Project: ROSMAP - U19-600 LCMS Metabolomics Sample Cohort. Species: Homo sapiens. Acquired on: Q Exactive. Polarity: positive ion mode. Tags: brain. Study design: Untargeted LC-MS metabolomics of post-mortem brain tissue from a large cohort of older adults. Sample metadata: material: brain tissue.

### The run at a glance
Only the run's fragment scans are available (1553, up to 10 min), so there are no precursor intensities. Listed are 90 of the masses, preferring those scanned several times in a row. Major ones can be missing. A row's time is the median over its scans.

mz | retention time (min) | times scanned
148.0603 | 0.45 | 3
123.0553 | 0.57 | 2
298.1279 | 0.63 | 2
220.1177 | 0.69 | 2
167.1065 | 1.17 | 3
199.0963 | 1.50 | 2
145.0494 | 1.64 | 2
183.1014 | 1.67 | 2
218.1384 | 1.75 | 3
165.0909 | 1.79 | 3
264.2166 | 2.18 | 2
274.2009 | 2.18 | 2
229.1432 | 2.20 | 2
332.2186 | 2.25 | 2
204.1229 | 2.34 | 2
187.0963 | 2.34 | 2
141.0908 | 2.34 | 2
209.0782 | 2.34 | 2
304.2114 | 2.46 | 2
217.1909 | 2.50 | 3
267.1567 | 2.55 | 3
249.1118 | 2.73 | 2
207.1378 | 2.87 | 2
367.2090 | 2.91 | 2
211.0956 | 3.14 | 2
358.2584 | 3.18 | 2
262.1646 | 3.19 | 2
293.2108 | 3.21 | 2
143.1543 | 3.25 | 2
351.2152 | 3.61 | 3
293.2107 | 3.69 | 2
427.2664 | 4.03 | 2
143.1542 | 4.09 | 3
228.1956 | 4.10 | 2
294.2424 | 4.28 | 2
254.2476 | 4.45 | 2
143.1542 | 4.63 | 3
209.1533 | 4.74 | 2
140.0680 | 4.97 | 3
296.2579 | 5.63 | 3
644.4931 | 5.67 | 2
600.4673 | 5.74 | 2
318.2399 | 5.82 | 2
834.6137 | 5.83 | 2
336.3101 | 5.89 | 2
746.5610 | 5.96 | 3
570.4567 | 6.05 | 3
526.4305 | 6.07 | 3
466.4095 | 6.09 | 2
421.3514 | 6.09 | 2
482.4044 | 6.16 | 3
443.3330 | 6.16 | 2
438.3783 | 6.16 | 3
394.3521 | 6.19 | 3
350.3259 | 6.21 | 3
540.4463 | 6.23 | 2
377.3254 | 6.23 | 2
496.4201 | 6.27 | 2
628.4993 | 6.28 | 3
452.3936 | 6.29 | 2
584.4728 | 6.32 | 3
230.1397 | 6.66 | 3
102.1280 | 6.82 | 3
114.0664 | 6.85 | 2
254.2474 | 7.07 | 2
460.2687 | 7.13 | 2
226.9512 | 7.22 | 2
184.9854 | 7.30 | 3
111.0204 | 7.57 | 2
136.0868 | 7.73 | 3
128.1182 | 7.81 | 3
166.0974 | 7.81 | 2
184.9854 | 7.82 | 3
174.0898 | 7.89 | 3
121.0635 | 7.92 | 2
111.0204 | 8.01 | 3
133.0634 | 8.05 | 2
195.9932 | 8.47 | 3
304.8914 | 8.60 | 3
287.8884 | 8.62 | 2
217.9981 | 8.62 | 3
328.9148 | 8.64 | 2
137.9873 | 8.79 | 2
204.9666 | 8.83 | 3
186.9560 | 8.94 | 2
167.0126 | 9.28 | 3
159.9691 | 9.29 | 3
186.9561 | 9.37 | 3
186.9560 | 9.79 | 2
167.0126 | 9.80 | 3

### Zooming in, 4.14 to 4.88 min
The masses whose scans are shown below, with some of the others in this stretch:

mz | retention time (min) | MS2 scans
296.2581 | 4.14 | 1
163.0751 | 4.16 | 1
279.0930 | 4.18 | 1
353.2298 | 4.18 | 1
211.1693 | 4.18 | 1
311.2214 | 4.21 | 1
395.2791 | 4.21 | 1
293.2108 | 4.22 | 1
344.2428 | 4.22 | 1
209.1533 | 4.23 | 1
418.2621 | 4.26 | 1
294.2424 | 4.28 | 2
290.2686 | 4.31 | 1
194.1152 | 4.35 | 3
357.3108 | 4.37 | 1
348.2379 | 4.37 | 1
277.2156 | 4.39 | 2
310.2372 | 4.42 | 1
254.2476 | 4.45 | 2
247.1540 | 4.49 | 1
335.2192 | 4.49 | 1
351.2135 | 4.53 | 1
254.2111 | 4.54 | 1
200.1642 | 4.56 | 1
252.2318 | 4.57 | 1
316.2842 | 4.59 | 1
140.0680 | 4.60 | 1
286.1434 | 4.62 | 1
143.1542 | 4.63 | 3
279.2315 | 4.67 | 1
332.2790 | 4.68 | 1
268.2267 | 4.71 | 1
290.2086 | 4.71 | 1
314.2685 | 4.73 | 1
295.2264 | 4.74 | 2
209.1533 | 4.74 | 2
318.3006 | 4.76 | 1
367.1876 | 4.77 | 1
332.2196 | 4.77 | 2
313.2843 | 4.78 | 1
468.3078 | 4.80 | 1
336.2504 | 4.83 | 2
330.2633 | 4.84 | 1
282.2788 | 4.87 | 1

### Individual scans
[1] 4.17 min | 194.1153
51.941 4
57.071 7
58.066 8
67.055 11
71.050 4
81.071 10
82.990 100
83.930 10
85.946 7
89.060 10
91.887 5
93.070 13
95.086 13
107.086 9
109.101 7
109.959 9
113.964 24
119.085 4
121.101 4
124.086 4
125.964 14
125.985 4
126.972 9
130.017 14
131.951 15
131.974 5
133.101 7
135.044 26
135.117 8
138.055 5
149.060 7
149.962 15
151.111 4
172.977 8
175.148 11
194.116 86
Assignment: Composition C9H17NNaO2+; not identified further. Another ion of the same compound would help confirm this. Estimated probability 0.90.
Peaks: 57.071: C4H9+; 58.066: C3H8N+; 67.055: C5H7+; 81.071: C6H9+; 93.070: C7H9+; 95.086: C7H11+ (C2H6NNaO2 lost); 107.086: C8H11+; 109.101: C8H13+ (CH4NNaO2 lost); 119.085: C9H11+; 121.101: C9H13+; 194.116: C9H17NNaO2+ (precursor)

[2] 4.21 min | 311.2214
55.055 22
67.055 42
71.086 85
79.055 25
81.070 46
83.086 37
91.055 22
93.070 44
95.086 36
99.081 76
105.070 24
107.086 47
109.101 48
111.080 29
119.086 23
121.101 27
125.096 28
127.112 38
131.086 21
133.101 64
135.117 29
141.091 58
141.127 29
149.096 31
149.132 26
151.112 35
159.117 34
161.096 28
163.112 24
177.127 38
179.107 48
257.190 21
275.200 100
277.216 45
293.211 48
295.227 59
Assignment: Composition C18H31O4+; not identified further. Estimated probability 1.00.
Peaks: 55.055: C4H7+; 67.055: C5H7+; 71.086: C5H11+; 79.055: C6H7+; 81.070: C6H9+; 83.086: C6H11+; 91.055: C7H7+; 93.070: C7H9+; 95.086: C7H11+; 99.081: C6H11O+; 105.070: C8H9+; 107.086: C8H11+; 109.101: C8H13+; 111.080: C7H11O+; 119.086: C9H11+; 121.101: C9H13+; 125.096: C8H13O+; 127.112: C8H15O+; 131.086: C10H11+; 133.101: C10H13+; 135.117: C10H15+; 141.091: C8H13O2+; 141.127: C9H17O+; 149.096: C10H13O+; 149.132: C11H17+; 151.112: C10H15O+; 159.117: C12H15+; 161.096: C11H13O+; 163.112: C11H15O+; 177.127: C12H17O+; 179.107: C11H15O2+; 257.190: C18H25O+ (3 H2O lost); 275.200: C18H27O2+ (2 H2O lost); 293.211: C18H29O3+ (H2O lost)

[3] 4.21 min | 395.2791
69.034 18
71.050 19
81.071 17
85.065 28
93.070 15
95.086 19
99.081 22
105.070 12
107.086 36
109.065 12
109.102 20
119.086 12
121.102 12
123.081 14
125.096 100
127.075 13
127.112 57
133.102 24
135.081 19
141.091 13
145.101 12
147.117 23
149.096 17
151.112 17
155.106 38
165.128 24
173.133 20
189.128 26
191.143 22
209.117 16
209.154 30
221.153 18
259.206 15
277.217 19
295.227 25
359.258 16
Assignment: Composition C23H39O5+; not identified further. Estimated probability 0.98.
Peaks: 69.034: C4H5O+; 71.050: C4H7O+; 81.071: C6H9+; 85.065: C5H9O+; 93.070: C7H9+; 95.086: C7H11+; 99.081: C6H11O+; 105.070: C8H9+; 107.086: C8H11+; 109.065: C7H9O+; 109.102: C8H13+; 119.086: C9H11+; 121.102: C9H13+; 123.081: C8H11O+; 125.096: C8H13O+; 127.075: C7H11O2+; 127.112: C8H15O+; 133.102: C10H13+; 135.081: C9H11O+; 141.091: C8H13O2+; 145.101: C11H13+; 147.117: C11H15+; 149.096: C10H13O+; 151.112: C10H15O+; 155.106: C9H15O2+; 165.128: C11H17O+; 173.133: C13H17+; 189.128: C13H17O+; 191.143: C13H19O+; 209.117: C12H17O3+; 209.154: C13H21O2+; 221.153: C14H21O2+; 259.206: C18H27O+; 277.217: C18H29O2+; 295.227: C18H31O3+; 359.258: C23H35O3+ (2 H2O lost)

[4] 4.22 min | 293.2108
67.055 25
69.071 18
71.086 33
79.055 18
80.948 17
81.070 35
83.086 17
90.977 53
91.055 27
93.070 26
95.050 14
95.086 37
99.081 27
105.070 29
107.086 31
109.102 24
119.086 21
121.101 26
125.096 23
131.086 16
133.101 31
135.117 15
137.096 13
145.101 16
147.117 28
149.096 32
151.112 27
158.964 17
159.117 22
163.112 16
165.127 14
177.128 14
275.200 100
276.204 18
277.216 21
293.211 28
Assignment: Composition C18H29O3+; not identified further. Estimated probability 1.00.
Peaks: 67.055: C5H7+; 69.071: C5H9+; 71.086: C5H11+; 79.055: C6H7+; 81.070: C6H9+; 83.086: C6H11+; 91.055: C7H7+; 93.070: C7H9+; 95.050: C6H7O+; 95.086: C7H11+; 99.081: C6H11O+; 105.070: C8H9+; 107.086: C8H11+; 109.102: C8H13+; 119.086: C9H11+; 121.101: C9H13+; 125.096: C8H13O+; 131.086: C10H11+; 133.101: C10H13+; 135.117: C10H15+; 137.096: C9H13O+; 145.101: C11H13+; 147.117: C11H15+; 149.096: C10H13O+; 151.112: C10H15O+; 159.117: C12H15+; 163.112: C11H15O+; 165.127: C11H17O+; 177.128: C12H17O+; 275.200: C18H27O2+ (H2O lost); 293.211: C18H29O3+ (precursor)

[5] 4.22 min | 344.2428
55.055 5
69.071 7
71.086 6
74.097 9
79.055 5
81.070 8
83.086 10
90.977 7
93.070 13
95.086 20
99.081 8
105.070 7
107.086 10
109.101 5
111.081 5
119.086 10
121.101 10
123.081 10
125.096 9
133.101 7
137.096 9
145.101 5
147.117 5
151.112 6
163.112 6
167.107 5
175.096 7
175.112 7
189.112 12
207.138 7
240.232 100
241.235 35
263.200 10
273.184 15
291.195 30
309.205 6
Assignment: Composition C18H34NO5+; not identified further. Estimated probability 0.93.
Peaks: 55.055: C4H7+; 69.071: C5H9+; 71.086: C5H11+; 79.055: C6H7+; 81.070: C6H9+; 83.086: C6H11+; 93.070: C7H9+; 95.086: C7H11+; 99.081: C6H11O+; 105.070: C8H9+; 107.086: C8H11+; 109.101: C8H13+; 111.081: C7H11O+; 119.086: C9H11+; 121.101: C9H13+; 123.081: C8H11O+; 125.096: C8H13O+; 133.101: C10H13+; 137.096: C9H13O+; 145.101: C11H13+; 147.117: C11H15+; 151.112: C10H15O+; 163.112: C11H15O+; 167.107: C10H15O2+; 175.096: C8H15O4+; 175.112: C12H15O+; 189.112: C9H17O4+; 240.232: C15H30NO+; 263.200: C17H27O2+

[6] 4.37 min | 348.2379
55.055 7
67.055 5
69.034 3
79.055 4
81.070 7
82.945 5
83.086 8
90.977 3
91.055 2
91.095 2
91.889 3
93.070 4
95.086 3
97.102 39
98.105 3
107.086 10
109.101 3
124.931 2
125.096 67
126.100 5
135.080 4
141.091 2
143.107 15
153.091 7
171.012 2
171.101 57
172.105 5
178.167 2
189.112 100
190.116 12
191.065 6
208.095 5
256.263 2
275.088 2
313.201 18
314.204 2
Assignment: C17H34NO6+; most likely C17H30O6 as [M+NH4]+. No structure assigned. Estimated probability 0.97.
Peaks: 55.055: C4H7+; 67.055: C5H7+; 79.055: C6H7+; 81.070: C6H9+; 83.086: C6H11+; 97.102: C7H13+; 107.086: C8H11+; 125.096: C8H13O+; 135.080: C9H11O+; 143.107: C8H15O2+; 153.091: C9H13O2+; 171.101: C9H15O3+; 189.112: C9H17O4+; 313.201: C17H29O5+ (H2O + NH3 lost)

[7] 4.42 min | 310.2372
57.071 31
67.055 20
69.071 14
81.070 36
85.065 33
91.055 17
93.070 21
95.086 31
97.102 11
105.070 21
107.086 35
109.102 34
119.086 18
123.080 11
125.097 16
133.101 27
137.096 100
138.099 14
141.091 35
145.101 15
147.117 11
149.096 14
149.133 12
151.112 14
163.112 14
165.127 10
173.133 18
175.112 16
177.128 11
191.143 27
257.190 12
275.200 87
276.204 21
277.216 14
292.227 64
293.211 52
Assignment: Composition C18H32NO3+; not identified further. Estimated probability 0.99.
Peaks: 57.071: C4H9+; 67.055: C5H7+; 69.071: C5H9+; 81.070: C6H9+; 85.065: C5H9O+; 91.055: C7H7+; 93.070: C7H9+; 95.086: C7H11+; 97.102: C7H13+; 105.070: C8H9+; 107.086: C8H11+; 109.102: C8H13+; 119.086: C9H11+; 123.080: C8H11O+; 125.097: C8H13O+; 133.101: C10H13+; 137.096: C9H13O+; 141.091: C8H13O2+; 145.101: C11H13+; 147.117: C11H15+; 149.096: C10H13O+; 149.133: C11H17+; 151.112: C10H15O+; 163.112: C11H15O+; 165.127: C11H17O+; 177.128: C12H17O+; 191.143: C13H19O+; 257.190: C18H25O+ (2 H2O + NH3 lost); 275.200: C18H27O2+ (H2O + NH3 lost); 292.227: C18H30NO2+ (H2O lost); 293.211: C18H29O3+ (NH3 lost)

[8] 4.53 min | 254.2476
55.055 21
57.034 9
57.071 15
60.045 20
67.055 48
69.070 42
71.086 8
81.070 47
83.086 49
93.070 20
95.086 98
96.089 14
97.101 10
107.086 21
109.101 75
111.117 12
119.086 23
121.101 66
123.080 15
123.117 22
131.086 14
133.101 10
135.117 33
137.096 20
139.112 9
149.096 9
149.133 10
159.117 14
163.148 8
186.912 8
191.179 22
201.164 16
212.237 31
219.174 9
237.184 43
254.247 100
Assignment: Composition C16H32NO+; not identified further. Estimated probability 0.99.
Peaks: 55.055: C4H7+; 57.034: C3H5O+; 57.071: C4H9+; 60.045: C2H6NO+; 67.055: C5H7+; 69.070: C5H9+; 71.086: C5H11+; 81.070: C6H9+; 83.086: C6H11+; 93.070: C7H9+; 95.086: C7H11+; 97.101: C7H13+; 107.086: C8H11+; 109.101: C8H13+; 111.117: C8H15+; 119.086: C9H11+; 121.101: C9H13+; 123.080: C8H11O+; 123.117: C9H15+; 133.101: C10H13+; 135.117: C10H15+; 137.096: C9H13O+; 139.112: C9H15O+; 191.179: C14H23+; 212.237: C14H30N+ (C2H2O lost); 254.247: C16H32NO+ (precursor)

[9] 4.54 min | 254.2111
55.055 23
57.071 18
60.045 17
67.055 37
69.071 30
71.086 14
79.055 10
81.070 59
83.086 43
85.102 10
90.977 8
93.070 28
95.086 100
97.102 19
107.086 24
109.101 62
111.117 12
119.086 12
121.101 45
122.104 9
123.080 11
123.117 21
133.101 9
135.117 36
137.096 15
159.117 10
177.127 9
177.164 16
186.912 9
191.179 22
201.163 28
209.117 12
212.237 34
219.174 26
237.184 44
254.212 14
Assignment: C15H28NO2+; most likely C15H24O2 as [M+NH4]+. No structure assigned. Estimated probability 0.94.
Peaks: 55.055: C4H7+; 57.071: C4H9+; 67.055: C5H7+; 69.071: C5H9+; 71.086: C5H11+; 79.055: C6H7+; 81.070: C6H9+; 83.086: C6H11+; 85.102: C6H13+; 93.070: C7H9+; 95.086: C7H11+; 97.102: C7H13+; 107.086: C8H11+; 109.101: C8H13+; 111.117: C8H15+; 119.086: C9H11+; 121.101: C9H13+; 123.080: C8H11O+; 123.117: C9H15+; 133.101: C10H13+; 135.117: C10H15+; 137.096: C9H13O+; 159.117: C12H15+; 177.127: C12H17O+; 177.164: C13H21+ (C2H7NO2 lost); 191.179: C14H23+ (CH5NO2 lost); 201.163: C15H21+ (2 H2O + NH3 lost); 219.174: C15H23O+ (H2O + NH3 lost); 237.184: C15H25O2+ (NH3 lost); 254.212: C15H28NO2+ (precursor)

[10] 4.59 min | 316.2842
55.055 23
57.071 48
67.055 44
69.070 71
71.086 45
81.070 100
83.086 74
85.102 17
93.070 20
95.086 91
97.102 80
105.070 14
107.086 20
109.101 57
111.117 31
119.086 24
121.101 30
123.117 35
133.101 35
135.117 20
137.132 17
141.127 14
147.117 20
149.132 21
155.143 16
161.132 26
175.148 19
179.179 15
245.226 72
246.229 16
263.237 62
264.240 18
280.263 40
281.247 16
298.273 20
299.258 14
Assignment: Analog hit: Neodihydroprotolichesterinic acid | CC1C(=O)OC(CCCCCCCCCC(C)(C)C)C1C(=O)O | [M+NH4]+ | delta -27.9949 | -CO. That gives C18H34O3 ([M+NH4]+). The link is tentative.
Peaks: 55.055: C4H7+; 57.071: C4H9+; 67.055: C5H7+; 69.070: C5H9+; 71.086: C5H11+; 81.070: C6H9+; 83.086: C6H11+; 85.102: C6H13+; 93.070: C7H9+; 95.086: C7H11+; 97.102: C7H13+; 105.070: C8H9+; 107.086: C8H11+; 109.101: C8H13+; 111.117: C8H15+; 119.086: C9H11+; 121.101: C9H13+; 123.117: C9H15+; 133.101: C10H13+; 135.117: C10H15+; 137.132: C10H17+; 147.117: C11H15+; 149.132: C11H17+; 161.132: C12H17+; 245.226: C18H29+; 263.237: C18H31O+ (2 H2O + NH3 lost); 281.247: C18H33O2+ (H2O + NH3 lost); 299.258: C18H35O3+ (NH3 lost)

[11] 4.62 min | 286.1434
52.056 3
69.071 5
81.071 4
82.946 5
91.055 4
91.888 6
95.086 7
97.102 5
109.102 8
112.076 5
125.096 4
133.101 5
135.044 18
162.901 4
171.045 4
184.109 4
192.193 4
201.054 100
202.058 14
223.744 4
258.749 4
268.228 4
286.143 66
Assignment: Composition C17H20NO3+; not identified further. Estimated probability 1.00. Class: Benzodioxoles.
Peaks: 69.071: C5H9+; 81.071: C6H9+; 95.086: C7H11+; 97.102: C7H13+; 109.102: C8H13+; 112.076: C6H10NO+; 125.096: C8H13O+; 133.101: C10H13+; 135.044: C8H7O2+; 171.045: C11H7O2+; 201.054: C12H9O3+ (C5H11N lost); 286.143: C17H20NO3+ (precursor)

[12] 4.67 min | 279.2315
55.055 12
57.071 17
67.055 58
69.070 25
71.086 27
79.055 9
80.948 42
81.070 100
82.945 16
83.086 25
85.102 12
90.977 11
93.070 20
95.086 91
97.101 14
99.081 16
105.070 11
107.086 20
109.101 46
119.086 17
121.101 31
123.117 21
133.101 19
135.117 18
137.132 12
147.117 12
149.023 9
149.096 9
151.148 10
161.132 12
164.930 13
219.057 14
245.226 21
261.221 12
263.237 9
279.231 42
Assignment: Composition C18H31O2+; not identified further. Estimated probability 1.00. Class: Fatty Acyls.
Peaks: 55.055: C4H7+; 57.071: C4H9+; 67.055: C5H7+; 69.070: C5H9+; 71.086: C5H11+; 79.055: C6H7+; 81.070: C6H9+; 83.086: C6H11+; 85.102: C6H13+; 93.070: C7H9+; 95.086: C7H11+; 97.101: C7H13+; 99.081: C6H11O+; 105.070: C8H9+; 107.086: C8H11+; 109.101: C8H13+; 119.086: C9H11+; 121.101: C9H13+; 123.117: C9H15+; 133.101: C10H13+; 135.117: C10H15+; 137.132: C10H17+; 147.117: C11H15+; 149.096: C10H13O+; 151.148: C11H19+; 161.132: C12H17+; 261.221: C18H29O+ (H2O lost); 279.231: C18H31O2+ (precursor)

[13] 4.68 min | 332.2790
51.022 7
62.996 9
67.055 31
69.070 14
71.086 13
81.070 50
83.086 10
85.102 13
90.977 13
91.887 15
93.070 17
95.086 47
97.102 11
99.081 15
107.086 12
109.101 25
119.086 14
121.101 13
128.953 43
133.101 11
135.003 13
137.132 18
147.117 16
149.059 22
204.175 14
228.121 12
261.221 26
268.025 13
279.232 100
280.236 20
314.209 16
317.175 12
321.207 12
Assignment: C18H38NO4+; most likely C18H34O4 as [M+NH4]+. No structure assigned. Estimated probability 0.91.
Peaks: 67.055: C5H7+; 69.070: C5H9+; 71.086: C5H11+; 81.070: C6H9+; 83.086: C6H11+; 85.102: C6H13+; 93.070: C7H9+; 95.086: C7H11+; 97.102: C7H13+; 99.081: C6H11O+; 107.086: C8H11+; 109.101: C8H13+; 119.086: C9H11+; 121.101: C9H13+; 133.101: C10H13+; 137.132: C10H17+; 147.117: C11H15+; 261.221: C18H29O+; 279.232: C18H31O2+ (2 H2O + NH3 lost)

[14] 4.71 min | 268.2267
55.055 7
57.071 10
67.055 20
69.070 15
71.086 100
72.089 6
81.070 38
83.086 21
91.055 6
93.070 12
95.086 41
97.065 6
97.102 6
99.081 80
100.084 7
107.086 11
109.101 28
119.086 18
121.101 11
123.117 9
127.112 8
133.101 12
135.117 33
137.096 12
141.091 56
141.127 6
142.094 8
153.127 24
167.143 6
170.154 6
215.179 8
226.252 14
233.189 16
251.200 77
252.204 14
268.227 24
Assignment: Composition C16H30NO2+; not identified further. Estimated probability 0.96.
Peaks: 55.055: C4H7+; 57.071: C4H9+; 67.055: C5H7+; 69.070: C5H9+; 71.086: C5H11+; 81.070: C6H9+; 83.086: C6H11+; 91.055: C7H7+; 93.070: C7H9+; 95.086: C7H11+; 97.065: C6H9O+; 97.102: C7H13+; 99.081: C6H11O+; 107.086: C8H11+; 109.101: C8H13+; 119.086: C9H11+; 121.101: C9H13+; 123.117: C9H15+; 127.112: C8H15O+; 133.101: C10H13+; 135.117: C10H15+; 137.096: C9H13O+; 141.091: C8H13O2+; 141.127: C9H17O+; 153.127: C10H17O+; 167.143: C11H19O+; 170.154: C10H20NO+ (C6H10O lost); 215.179: C16H23+ (2 H2O + NH3 lost); 233.189: C16H25O+ (H2O + NH3 lost); 251.200: C16H27O2+ (NH3 lost); 268.227: C16H30NO2+ (precursor)

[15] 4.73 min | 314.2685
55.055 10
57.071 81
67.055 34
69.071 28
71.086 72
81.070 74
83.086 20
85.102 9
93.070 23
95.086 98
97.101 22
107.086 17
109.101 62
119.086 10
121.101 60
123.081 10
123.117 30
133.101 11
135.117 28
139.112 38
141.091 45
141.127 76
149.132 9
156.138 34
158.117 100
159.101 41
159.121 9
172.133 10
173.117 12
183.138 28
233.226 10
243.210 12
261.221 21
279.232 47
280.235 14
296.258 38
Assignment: Composition C18H36NO3+; not identified further. Estimated probability 1.00.
Peaks: 55.055: C4H7+; 57.071: C4H9+; 67.055: C5H7+; 69.071: C5H9+; 71.086: C5H11+; 81.070: C6H9+; 83.086: C6H11+; 85.102: C6H13+; 93.070: C7H9+; 95.086: C7H11+; 97.101: C7H13+; 107.086: C8H11+; 109.101: C8H13+; 119.086: C9H11+; 121.101: C9H13+; 123.081: C8H11O+; 123.117: C9H15+; 133.101: C10H13+; 135.117: C10H15+; 139.112: C9H15O+; 141.091: C8H13O2+; 141.127: C9H17O+; 149.132: C11H17+; 156.138: C9H18NO+; 158.117: C8H16NO2+; 159.101: C8H15O3+; 172.133: C9H18NO2+; 173.117: C9H17O3+; 183.138: C11H19O2+; 233.226: C17H29+; 243.210: C18H27+; 261.221: C18H29O+ (2 H2O + NH3 lost); 279.232: C18H31O2+ (H2O + NH3 lost)

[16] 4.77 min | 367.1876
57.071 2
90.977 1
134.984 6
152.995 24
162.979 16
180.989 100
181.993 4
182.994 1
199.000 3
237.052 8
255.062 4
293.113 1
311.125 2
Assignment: C16H32O7P+; most likely C16H31O7P as [M+H]+. No structure assigned. Estimated probability 0.94.
Candidates for C16H31O7P [M+H]+, with the chance of each: CCCCOC(=O)CC(C(=O)O)P(=O)(OCCCC)OCCCC (in silico), p=7%; CCCCOC(=O)CC(C(=O)OCCCC)P(=O)(OCC)OCC (in silico), p=5%; not listed, p=88%
Peaks: 134.984: C3H4O4P+; 152.995: C3H6O5P+; 162.979: C4H4O5P+; 180.989: C4H6O6P+; 237.052: C8H14O6P+

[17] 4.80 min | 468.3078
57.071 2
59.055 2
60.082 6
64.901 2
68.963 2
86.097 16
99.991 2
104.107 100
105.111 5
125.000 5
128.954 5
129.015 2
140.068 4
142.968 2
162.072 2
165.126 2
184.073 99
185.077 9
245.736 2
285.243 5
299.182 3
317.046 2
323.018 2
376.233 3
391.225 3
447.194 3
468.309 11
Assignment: Level 3: LPC 14:0 | C22H46NO7P | [M+H]+. The spectrum gives chain length, not branching or attachment site.
Peaks: 60.082: C3H10N+; 86.097: C5H12N+; 104.107: C5H14NO+; 125.000: C2H6O4P+; 184.073: C5H15NO4P+; 285.243: C17H33O3+; 468.309: C22H47NO7P+ (precursor)

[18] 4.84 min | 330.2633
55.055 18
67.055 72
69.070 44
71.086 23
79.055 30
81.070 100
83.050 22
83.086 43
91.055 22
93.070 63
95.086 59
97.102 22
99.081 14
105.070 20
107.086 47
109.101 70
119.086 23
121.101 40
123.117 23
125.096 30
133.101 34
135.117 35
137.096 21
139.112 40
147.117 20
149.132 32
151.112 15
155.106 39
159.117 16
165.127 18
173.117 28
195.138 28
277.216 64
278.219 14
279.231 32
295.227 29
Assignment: C18H36NO4+; most likely C18H32O4 as [M+NH4]+. No structure assigned. Estimated probability 0.99.
Peaks: 55.055: C4H7+; 67.055: C5H7+; 69.070: C5H9+; 71.086: C5H11+; 79.055: C6H7+; 81.070: C6H9+; 83.050: C5H7O+; 83.086: C6H11+; 91.055: C7H7+; 93.070: C7H9+; 95.086: C7H11+; 97.102: C7H13+; 99.081: C6H11O+; 105.070: C8H9+; 107.086: C8H11+; 109.101: C8H13+; 119.086: C9H11+; 121.101: C9H13+; 123.117: C9H15+; 125.096: C8H13O+; 133.101: C10H13+; 135.117: C10H15+; 137.096: C9H13O+; 139.112: C9H15O+; 147.117: C11H15+; 149.132: C11H17+; 151.112: C10H15O+; 155.106: C9H15O2+; 159.117: C12H15+; 165.127: C11H17O+; 173.117: C9H17O3+; 277.216: C18H29O2+ (2 H2O + NH3 lost); 295.227: C18H31O3+ (H2O + NH3 lost)

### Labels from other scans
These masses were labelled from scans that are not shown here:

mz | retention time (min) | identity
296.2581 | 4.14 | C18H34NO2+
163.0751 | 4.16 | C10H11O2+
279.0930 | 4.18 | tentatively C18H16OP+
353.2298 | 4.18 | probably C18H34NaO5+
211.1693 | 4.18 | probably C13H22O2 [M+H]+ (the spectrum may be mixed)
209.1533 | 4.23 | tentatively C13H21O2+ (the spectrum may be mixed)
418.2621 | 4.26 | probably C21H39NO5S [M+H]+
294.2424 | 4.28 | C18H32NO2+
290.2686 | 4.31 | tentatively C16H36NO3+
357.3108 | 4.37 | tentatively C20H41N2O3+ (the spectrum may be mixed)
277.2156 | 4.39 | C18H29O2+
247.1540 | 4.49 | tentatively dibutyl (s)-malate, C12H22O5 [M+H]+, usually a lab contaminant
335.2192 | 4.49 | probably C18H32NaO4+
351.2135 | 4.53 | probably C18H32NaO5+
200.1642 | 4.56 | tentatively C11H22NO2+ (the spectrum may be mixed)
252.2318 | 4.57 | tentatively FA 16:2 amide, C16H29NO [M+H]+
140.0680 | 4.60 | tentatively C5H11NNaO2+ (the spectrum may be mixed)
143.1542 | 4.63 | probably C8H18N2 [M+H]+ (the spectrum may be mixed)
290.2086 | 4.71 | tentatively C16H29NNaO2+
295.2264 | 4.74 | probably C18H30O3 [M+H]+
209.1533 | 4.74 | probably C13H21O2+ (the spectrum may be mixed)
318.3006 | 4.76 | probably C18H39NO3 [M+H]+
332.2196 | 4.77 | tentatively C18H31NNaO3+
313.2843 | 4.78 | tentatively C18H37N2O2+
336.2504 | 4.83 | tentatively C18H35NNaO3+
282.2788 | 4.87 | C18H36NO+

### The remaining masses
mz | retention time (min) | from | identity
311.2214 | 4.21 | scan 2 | C18H31O4+
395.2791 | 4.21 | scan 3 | C23H39O5+
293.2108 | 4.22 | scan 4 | C18H29O3+
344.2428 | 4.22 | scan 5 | C18H34NO5+
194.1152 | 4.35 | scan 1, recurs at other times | probably C9H17NNaO2+ (perhaps background, or a peak's tail)
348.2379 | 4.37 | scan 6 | probably C17H30O6 [M+NH4]+
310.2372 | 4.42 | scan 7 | C18H32NO3+
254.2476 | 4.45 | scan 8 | C16H32NO+
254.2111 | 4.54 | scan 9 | probably C15H24O2 [M+NH4]+
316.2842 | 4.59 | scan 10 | probably C18H34O3 [M+NH4]+
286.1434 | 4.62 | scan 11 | C17H20NO3+
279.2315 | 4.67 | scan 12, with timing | probably [M+H-2H2O]+ of the molecule that gives 332.2790 (C18H34O4)
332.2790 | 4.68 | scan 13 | probably C18H34O4 [M+NH4]+
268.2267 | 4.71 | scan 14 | C16H30NO2+
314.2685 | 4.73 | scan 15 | C18H36NO3+
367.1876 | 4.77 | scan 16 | probably C16H31O7P [M+H]+
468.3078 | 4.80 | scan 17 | LPC 14:0, C22H46NO7P [M+H]+
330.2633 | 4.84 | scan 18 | probably C18H32O4 [M+NH4]+

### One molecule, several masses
- At 4.68 min, 2 masses probably come from one molecule, C18H34O4: 332.2790 [M+NH4]+ and 279.2315 [M+H-2H2O]+.